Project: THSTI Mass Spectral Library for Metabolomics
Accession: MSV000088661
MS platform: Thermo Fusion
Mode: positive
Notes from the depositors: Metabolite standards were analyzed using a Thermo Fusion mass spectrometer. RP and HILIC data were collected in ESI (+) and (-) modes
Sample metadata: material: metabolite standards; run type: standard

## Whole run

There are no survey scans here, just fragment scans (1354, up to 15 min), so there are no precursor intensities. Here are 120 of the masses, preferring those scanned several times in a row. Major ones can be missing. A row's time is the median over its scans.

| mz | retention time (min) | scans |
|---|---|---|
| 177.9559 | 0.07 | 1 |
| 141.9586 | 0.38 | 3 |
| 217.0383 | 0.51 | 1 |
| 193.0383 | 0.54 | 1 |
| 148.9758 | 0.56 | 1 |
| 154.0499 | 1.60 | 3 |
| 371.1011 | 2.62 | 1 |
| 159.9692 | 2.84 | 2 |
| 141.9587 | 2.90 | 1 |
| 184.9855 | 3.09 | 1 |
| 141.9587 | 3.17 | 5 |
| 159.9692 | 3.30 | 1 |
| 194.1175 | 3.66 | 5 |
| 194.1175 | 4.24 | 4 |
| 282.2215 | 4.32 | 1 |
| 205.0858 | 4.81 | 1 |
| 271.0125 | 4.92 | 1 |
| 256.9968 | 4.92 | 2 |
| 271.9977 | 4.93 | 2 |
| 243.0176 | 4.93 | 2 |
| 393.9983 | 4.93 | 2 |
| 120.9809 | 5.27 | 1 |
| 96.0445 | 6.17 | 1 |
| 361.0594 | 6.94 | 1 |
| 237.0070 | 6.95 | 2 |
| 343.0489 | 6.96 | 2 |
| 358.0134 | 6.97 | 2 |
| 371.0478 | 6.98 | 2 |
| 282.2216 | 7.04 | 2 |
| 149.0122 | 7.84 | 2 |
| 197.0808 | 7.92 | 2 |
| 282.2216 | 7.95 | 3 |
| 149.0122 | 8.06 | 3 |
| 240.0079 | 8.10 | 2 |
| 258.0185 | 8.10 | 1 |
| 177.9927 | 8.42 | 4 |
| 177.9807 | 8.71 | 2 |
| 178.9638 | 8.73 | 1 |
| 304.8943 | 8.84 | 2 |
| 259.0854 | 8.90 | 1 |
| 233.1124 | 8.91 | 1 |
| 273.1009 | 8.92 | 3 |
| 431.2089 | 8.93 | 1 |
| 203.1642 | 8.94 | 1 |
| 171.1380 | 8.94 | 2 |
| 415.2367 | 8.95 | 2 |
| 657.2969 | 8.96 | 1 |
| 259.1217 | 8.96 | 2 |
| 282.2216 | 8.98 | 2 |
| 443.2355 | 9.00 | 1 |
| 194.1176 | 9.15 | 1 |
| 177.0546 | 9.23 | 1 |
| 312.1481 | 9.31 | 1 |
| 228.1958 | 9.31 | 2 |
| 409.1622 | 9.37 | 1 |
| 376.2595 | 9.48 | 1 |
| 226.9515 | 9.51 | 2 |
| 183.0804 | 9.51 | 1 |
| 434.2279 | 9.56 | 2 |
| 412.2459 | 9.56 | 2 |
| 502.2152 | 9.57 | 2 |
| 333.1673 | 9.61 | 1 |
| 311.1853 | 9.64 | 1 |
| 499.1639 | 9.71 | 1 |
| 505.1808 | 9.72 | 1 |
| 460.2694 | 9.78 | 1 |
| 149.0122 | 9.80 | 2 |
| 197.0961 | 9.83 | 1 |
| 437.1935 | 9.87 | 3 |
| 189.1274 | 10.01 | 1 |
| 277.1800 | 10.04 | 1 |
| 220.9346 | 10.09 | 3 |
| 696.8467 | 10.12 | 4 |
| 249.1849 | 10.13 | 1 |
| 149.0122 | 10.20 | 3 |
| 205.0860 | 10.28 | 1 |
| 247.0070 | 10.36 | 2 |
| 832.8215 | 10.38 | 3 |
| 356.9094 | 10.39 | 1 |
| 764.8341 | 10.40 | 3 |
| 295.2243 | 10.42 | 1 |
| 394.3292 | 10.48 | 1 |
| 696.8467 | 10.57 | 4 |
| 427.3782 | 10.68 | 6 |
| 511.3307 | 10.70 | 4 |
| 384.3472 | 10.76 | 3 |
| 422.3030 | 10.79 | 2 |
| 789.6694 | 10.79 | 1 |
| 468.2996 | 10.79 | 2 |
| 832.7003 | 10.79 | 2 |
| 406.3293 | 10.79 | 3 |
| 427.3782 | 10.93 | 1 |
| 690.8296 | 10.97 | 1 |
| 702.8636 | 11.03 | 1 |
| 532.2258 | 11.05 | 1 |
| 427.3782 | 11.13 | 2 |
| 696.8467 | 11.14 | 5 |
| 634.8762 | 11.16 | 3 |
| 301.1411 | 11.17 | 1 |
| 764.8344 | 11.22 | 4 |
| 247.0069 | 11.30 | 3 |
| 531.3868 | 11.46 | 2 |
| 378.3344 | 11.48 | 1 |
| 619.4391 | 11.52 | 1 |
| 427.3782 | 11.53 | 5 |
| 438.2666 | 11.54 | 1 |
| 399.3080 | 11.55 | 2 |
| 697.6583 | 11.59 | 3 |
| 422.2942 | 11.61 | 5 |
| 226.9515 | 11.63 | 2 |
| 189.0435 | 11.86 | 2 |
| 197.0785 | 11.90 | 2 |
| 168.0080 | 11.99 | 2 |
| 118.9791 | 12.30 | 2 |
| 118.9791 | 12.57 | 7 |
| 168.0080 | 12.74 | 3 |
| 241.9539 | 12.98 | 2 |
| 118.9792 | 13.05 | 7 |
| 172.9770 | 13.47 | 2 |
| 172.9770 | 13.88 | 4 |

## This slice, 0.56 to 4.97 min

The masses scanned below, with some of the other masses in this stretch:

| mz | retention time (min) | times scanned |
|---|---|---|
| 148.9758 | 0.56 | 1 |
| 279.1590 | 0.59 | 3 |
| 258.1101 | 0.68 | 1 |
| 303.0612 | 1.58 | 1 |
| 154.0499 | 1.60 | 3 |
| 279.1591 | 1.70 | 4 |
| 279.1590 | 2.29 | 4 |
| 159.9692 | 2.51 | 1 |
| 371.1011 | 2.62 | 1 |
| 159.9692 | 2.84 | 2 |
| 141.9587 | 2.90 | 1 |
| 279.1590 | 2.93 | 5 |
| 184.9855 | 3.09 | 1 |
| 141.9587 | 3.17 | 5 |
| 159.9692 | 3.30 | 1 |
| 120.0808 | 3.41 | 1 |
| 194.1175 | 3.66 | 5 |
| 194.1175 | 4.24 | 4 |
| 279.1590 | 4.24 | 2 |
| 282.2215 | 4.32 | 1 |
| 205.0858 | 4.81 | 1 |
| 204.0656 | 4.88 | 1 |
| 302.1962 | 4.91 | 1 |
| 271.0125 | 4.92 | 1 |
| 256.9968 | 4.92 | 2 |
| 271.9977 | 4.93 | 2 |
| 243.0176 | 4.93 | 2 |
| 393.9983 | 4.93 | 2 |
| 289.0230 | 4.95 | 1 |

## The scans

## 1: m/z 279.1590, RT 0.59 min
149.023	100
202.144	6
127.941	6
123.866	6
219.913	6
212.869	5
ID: Ion C16H23O4+, likely [M+H]+ of C16H22O4; structure open. (p = 0.95). Class: Benzene and substituted derivatives.
Ranked candidates for C16H22O4 [M+H]+: Dibutyl phthalate, CCCCOC(=O)c1ccccc1C(=O)OCCCC: 0.30; Diisobutyl phthalate, CC(C)COC(=O)c1ccccc1C(=O)OCC(C)C: 0.08; Octyl hydrogen phthalate, CCCCCCCCOC(=O)c1ccccc1C(=O)O: 0.06; MEHP, CCCCC(CC)COC(=O)c1ccccc1C(=O)O: 0.05; not listed: 0.51
Fragment ions: 149.023: C8H5O3+

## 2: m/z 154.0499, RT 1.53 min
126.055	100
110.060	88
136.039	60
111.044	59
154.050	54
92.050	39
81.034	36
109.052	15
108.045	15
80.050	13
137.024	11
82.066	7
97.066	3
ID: 3-amino-5-hydroxybenzoic acid, C7H7NO3, [M+H]+, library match (level 2). SMILES c1c(N)cc(C(=O)O)cc1O. (Benzenoids > Benzene and substituted derivatives).
Fragment ions: 154.050: C7H8NO3+ precursor; 137.024: C7H5O3+ (NH3 lost); 136.039: C7H6NO2+ (H2O lost); 126.055: C6H8NO2+ (CO lost); 111.044: C6H7O2+ (HNCO lost); 110.060: C6H8NO+ (CO2 lost); 109.052: C6H7NO+•; 108.045: C6H6NO+ (CH2O2 lost); 92.050: C6H6N+ (CH2O3 lost); 82.066: C5H8N+ (C2O3 lost); 81.034: C5H5O+ (C2H3NO2 lost); 80.050: C5H6N+ (C2H2O3 lost)

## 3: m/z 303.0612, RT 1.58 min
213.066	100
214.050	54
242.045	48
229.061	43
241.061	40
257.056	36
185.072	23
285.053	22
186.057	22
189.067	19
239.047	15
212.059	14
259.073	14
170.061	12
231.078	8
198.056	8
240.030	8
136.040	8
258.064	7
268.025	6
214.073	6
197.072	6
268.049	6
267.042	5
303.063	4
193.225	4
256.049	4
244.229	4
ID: Ion C14H11N2O6+, likely [M+H]+ of C14H10N2O6; structure open. (p = 0.90).
Ranked candidates for C14H10N2O6 [M+H]+: Olsalazine, O=C(O)c1cc(N=Nc2ccc(O)c(C(=O)O)c2)ccc1O: 0.10; not listed: 0.90
Fragment ions: 303.063: C14H11N2O6+ precursor; 257.056: C13H9N2O4+ (CH2O2 lost); 242.045: C13H8NO4+ (CH3NO2 lost); 241.061: C13H9N2O3+ (CH2O3 lost); 229.061: C12H9N2O3+ (C2H2O3 lost); 214.050: C12H8NO3+ (C2H3NO3 lost); 213.066: C12H9N2O2+ (C2H2O4 lost); 197.072: C12H9N2O+; 170.061: C11H8NO+

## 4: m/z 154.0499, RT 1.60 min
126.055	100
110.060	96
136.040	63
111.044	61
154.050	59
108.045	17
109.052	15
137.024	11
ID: [M+H]+ of C7H7NO3; a weak lead is 3-amino-5-hydroxybenzoic acid, Nc1cc(O)cc(C(=O)O)c1 or something close to it. (p = 0.50).
Ranked candidates for C7H7NO3 [M+H]+: 3-amino-5-hydroxybenzoic acid, Nc1cc(O)cc(C(=O)O)c1: 0.32; 3-amino-4-hydroxybenzoic acid, Nc1cc(C(=O)O)ccc1O: 0.10; 4-Amino-3-hydroxybenzoic acid, Nc1ccc(C(=O)O)cc1O: 0.06; 5-Aminosalicylic acid, Nc1ccc(O)c(C(=O)O)c1: 0.03; not listed: 0.49
Fragment ions: 154.050: C7H8NO3+ precursor; 137.024: C7H5O3+ (NH3 lost); 136.040: C7H6NO2+ (H2O lost); 126.055: C6H8NO2+ (CO lost); 111.044: C6H7O2+ (HNCO lost); 110.060: C6H8NO+ (CO2 lost); 109.052: C6H7NO+•; 108.045: C6H6NO+ (CH2O2 lost)

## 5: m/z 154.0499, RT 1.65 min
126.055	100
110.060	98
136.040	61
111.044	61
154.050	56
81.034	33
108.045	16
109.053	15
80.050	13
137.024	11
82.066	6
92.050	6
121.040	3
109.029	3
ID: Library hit: 3-amino-5-hydroxybenzoic acid; C7H7NO3; [M+H]+; Nc1cc(O)cc(C(=O)O)c1. Belongs to Benzenoids / Benzene and substituted derivatives.
Fragment ions: 154.050: C7H8NO3+ precursor; 137.024: C7H5O3+ (NH3 lost); 136.040: C7H6NO2+ (H2O lost); 126.055: C6H8NO2+ (CO lost); 111.044: C6H7O2+ (HNCO lost); 110.060: C6H8NO+ (CO2 lost); 109.053: C6H7NO+•; 109.029: C6H5O2+ (CH3NO lost); 108.045: C6H6NO+ (CH2O2 lost); 92.050: C6H6N+ (CH2O3 lost); 82.066: C5H8N+ (C2O3 lost); 81.034: C5H5O+ (C2H3NO2 lost); 80.050: C5H6N+ (C2H2O3 lost)

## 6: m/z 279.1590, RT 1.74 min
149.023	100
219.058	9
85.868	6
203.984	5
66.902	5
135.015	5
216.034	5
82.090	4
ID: Ion C16H23O4+, likely [M+H]+ of C16H22O4; structure open. (p = 0.95). Class: Benzene and substituted derivatives.
Ranked candidates for C16H22O4 [M+H]+: Diisobutyl phthalate, CC(C)COC(=O)c1ccccc1C(=O)OCC(C)C: 0.28; Dibutyl phthalate, CCCCOC(=O)c1ccccc1C(=O)OCCCC: 0.07; Octyl hydrogen phthalate, CCCCCCCCOC(=O)c1ccccc1C(=O)O: 0.06; 2-Methyl butyl propyl phthalate, CCCOC(=O)c1ccccc1C(=O)OCC(C)CC: 0.03; not listed: 0.56
Fragment ions: 149.023: C8H5O3+

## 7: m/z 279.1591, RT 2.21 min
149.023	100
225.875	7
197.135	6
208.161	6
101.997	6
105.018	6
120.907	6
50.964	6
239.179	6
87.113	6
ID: Ion C16H23O4+, likely [M+H]+ of C16H22O4; structure open. (p = 0.95). Class: Benzene and substituted derivatives.
Ranked candidates for C16H22O4 [M+H]+: Dibutyl phthalate, CCCCOC(=O)c1ccccc1C(=O)OCCCC: 0.21; Diisobutyl phthalate, CC(C)COC(=O)c1ccccc1C(=O)OCC(C)C: 0.07; Octyl hydrogen phthalate, CCCCCCCCOC(=O)c1ccccc1C(=O)O: 0.06; MEHP, CCCCC(CC)COC(=O)c1ccccc1C(=O)O: 0.04; not listed: 0.62
Fragment ions: 149.023: C8H5O3+; 105.018: C3H5O4+

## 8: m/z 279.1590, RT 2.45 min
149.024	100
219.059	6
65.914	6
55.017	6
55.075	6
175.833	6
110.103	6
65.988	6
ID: Ion C16H23O4+, likely [M+H]+ of C16H22O4; structure open. (p = 0.95). Class: Benzene and substituted derivatives.
Fragment ions: 149.024: C8H5O3+; 55.017: C3H3O+

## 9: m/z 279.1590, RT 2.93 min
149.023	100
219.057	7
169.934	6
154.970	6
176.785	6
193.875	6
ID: Ion C16H23O4+, likely [M+H]+ of C16H22O4; structure open. (p = 0.95). Class: Benzene and substituted derivatives.
Ranked candidates for C16H22O4 [M+H]+: Dibutyl phthalate, CCCCOC(=O)c1ccccc1C(=O)OCCCC: 0.30; Diisobutyl phthalate, CC(C)COC(=O)c1ccccc1C(=O)OCC(C)C: 0.07; Octyl hydrogen phthalate, CCCCCCCCOC(=O)c1ccccc1C(=O)O: 0.06; not listed: 0.57
Fragment ions: 149.023: C8H5O3+

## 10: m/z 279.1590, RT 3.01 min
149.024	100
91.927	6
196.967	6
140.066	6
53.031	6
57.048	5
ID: Ion C16H23O4+, likely [M+H]+ of C16H22O4; structure open. (p = 0.95).
Fragment ions: 149.024: C8H5O3+

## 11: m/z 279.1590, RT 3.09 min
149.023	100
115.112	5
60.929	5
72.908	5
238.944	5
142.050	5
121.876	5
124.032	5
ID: Ion C16H23O4+, likely [M+H]+ of C16H22O4; structure open. (p = 0.94). Class: Benzene and substituted derivatives.
Ranked candidates for C16H22O4 [M+H]+: Diisobutyl phthalate, CC(C)COC(=O)c1ccccc1C(=O)OCC(C)C: 0.18; Dibutyl phthalate, CCCCOC(=O)c1ccccc1C(=O)OCCCC: 0.06; Octyl hydrogen phthalate, CCCCCCCCOC(=O)c1ccccc1C(=O)O: 0.05; not listed: 0.71
Fragment ions: 149.023: C8H5O3+; 115.112: C7H15O+

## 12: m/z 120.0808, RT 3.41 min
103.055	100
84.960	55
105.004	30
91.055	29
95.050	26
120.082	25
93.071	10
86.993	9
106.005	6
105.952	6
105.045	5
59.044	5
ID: Composition C8H10N+; not identified further. This ion alone may not settle the call. (p = 0.98).
Fragment ions: 120.082: C8H10N+ precursor; 103.055: C8H7+ (NH3 lost); 93.071: C7H9+ (HCN lost); 91.055: C7H7+ (CH3N lost)

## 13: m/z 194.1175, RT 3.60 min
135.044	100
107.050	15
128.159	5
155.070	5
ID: Composition C11H16NO2+; not identified further. (p = 0.99).
Fragment ions: 135.044: C8H7O2+ (C3H9N lost); 107.050: C7H7O+ (C4H9NO lost)

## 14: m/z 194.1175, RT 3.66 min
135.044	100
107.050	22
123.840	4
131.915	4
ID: Composition C11H16NO2+; not identified further. (p = 0.99).
Fragment ions: 135.044: C8H7O2+ (C3H9N lost); 107.050: C7H7O+ (C4H9NO lost)

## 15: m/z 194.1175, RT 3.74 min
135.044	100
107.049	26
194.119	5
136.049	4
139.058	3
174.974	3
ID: Composition C11H16NO2+; not identified further. (p = 0.99).
Fragment ions: 194.119: C11H16NO2+ precursor; 135.044: C8H7O2+ (C3H9N lost); 107.049: C7H7O+ (C4H9NO lost)

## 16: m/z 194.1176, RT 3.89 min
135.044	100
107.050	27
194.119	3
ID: Composition C11H16NO2+; not identified further. (p = 0.99).
Fragment ions: 194.119: C11H16NO2+ precursor; 135.044: C8H7O2+ (C3H9N lost); 107.050: C7H7O+ (C4H9NO lost)

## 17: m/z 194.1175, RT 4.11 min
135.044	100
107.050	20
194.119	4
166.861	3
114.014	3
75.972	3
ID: Composition C11H16NO2+; not identified further. (p = 0.98).
Fragment ions: 194.119: C11H16NO2+ precursor; 135.044: C8H7O2+ (C3H9N lost); 107.050: C7H7O+ (C4H9NO lost)

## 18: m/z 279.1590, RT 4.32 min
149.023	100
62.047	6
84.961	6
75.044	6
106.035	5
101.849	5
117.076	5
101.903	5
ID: Ion C16H23O4+, likely [M+H]+ of C16H22O4; structure open. (p = 0.94). Class: Benzene and substituted derivatives.
Fragment ions: 149.023: C8H5O3+; 75.044: C3H7O2+

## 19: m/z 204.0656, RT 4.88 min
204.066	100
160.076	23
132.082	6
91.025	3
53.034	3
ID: Composition C11H10NO3+; not identified further. (p = 0.98).
Ranked candidates for C11H9NO3 [M+H]+: 4-hydroxy-2-methylquinoline-6-carboxylic acid, Cc1cc(O)c2cc(C(=O)O)ccc2n1: 0.07; (2-methylquinolin-4-yl) hydrogen carbonate, Cc1cc(OC(=O)O)c2ccccc2n1: 0.03; not listed: 0.90
Fragment ions: 204.066: C11H10NO3+ precursor; 160.076: C10H10NO+ (CO2 lost); 132.082: C9H10N+ (C2O3 lost)

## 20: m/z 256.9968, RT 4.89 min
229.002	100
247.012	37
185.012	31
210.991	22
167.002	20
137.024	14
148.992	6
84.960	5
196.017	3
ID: Likely metal adduct ion. (p = 0.51)

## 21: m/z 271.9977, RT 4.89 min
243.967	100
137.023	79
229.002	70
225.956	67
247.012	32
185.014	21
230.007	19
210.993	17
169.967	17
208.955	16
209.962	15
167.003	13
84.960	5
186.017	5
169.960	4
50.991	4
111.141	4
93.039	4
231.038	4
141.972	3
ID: Precursor loses C2H4 to 243.967, C2H6O to 225.956. No confident formula. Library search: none.

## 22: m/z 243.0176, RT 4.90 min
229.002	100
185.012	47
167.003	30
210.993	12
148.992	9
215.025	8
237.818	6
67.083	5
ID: Candidate ion formulas, none certain: C7H7N4O4S+, score 0.16. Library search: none.

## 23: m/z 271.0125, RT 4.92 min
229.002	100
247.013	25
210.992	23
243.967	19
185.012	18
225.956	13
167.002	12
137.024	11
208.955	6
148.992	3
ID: Precursor loses C2H2O to 229.002, C2H4O2 to 210.992, C3H2O3 to 185.012. Candidate ion formulas, none certain: C7H13O7P2+, score 0.09. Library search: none.

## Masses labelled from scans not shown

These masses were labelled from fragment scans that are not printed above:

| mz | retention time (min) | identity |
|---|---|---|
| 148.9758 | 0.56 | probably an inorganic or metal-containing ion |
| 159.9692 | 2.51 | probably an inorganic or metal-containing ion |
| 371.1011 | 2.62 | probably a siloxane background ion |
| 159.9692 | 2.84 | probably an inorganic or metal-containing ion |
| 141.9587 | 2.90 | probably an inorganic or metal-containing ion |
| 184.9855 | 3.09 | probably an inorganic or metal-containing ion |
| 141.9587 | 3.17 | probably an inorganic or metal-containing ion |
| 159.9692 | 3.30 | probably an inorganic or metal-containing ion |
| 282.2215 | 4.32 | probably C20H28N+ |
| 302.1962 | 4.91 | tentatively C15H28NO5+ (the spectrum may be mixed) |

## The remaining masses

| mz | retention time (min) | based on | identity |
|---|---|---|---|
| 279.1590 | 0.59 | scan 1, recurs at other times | probably C16H22O4 [M+H]+ (perhaps background, or a peak's tail) |
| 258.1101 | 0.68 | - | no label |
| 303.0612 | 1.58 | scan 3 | probably C14H10N2O6 [M+H]+ |
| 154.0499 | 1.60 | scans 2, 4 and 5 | putatively 3-amino-5-hydroxybenzoic acid, C7H7NO3 [M+H]+ |
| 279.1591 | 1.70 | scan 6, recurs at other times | probably C16H22O4 [M+H]+ (perhaps background, or a peak's tail) |
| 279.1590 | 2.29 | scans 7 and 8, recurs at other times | probably C16H22O4 [M+H]+ (perhaps background, or a peak's tail) |
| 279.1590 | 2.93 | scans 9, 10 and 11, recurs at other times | probably C16H22O4 [M+H]+ (perhaps background, or a peak's tail) |
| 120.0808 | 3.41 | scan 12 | probably C8H10N+ |
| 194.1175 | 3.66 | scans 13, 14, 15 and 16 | C11H16NO2+ |
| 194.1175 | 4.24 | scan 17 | C11H16NO2+ |
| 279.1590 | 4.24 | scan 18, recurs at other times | probably C16H22O4 [M+H]+ (perhaps background, or a peak's tail) |
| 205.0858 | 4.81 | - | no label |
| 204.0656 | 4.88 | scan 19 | C11H10NO3+ |
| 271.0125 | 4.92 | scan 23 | no label |
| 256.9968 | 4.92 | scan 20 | probably a metal adduct ion |
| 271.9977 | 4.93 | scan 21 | no label |
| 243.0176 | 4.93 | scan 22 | no label |
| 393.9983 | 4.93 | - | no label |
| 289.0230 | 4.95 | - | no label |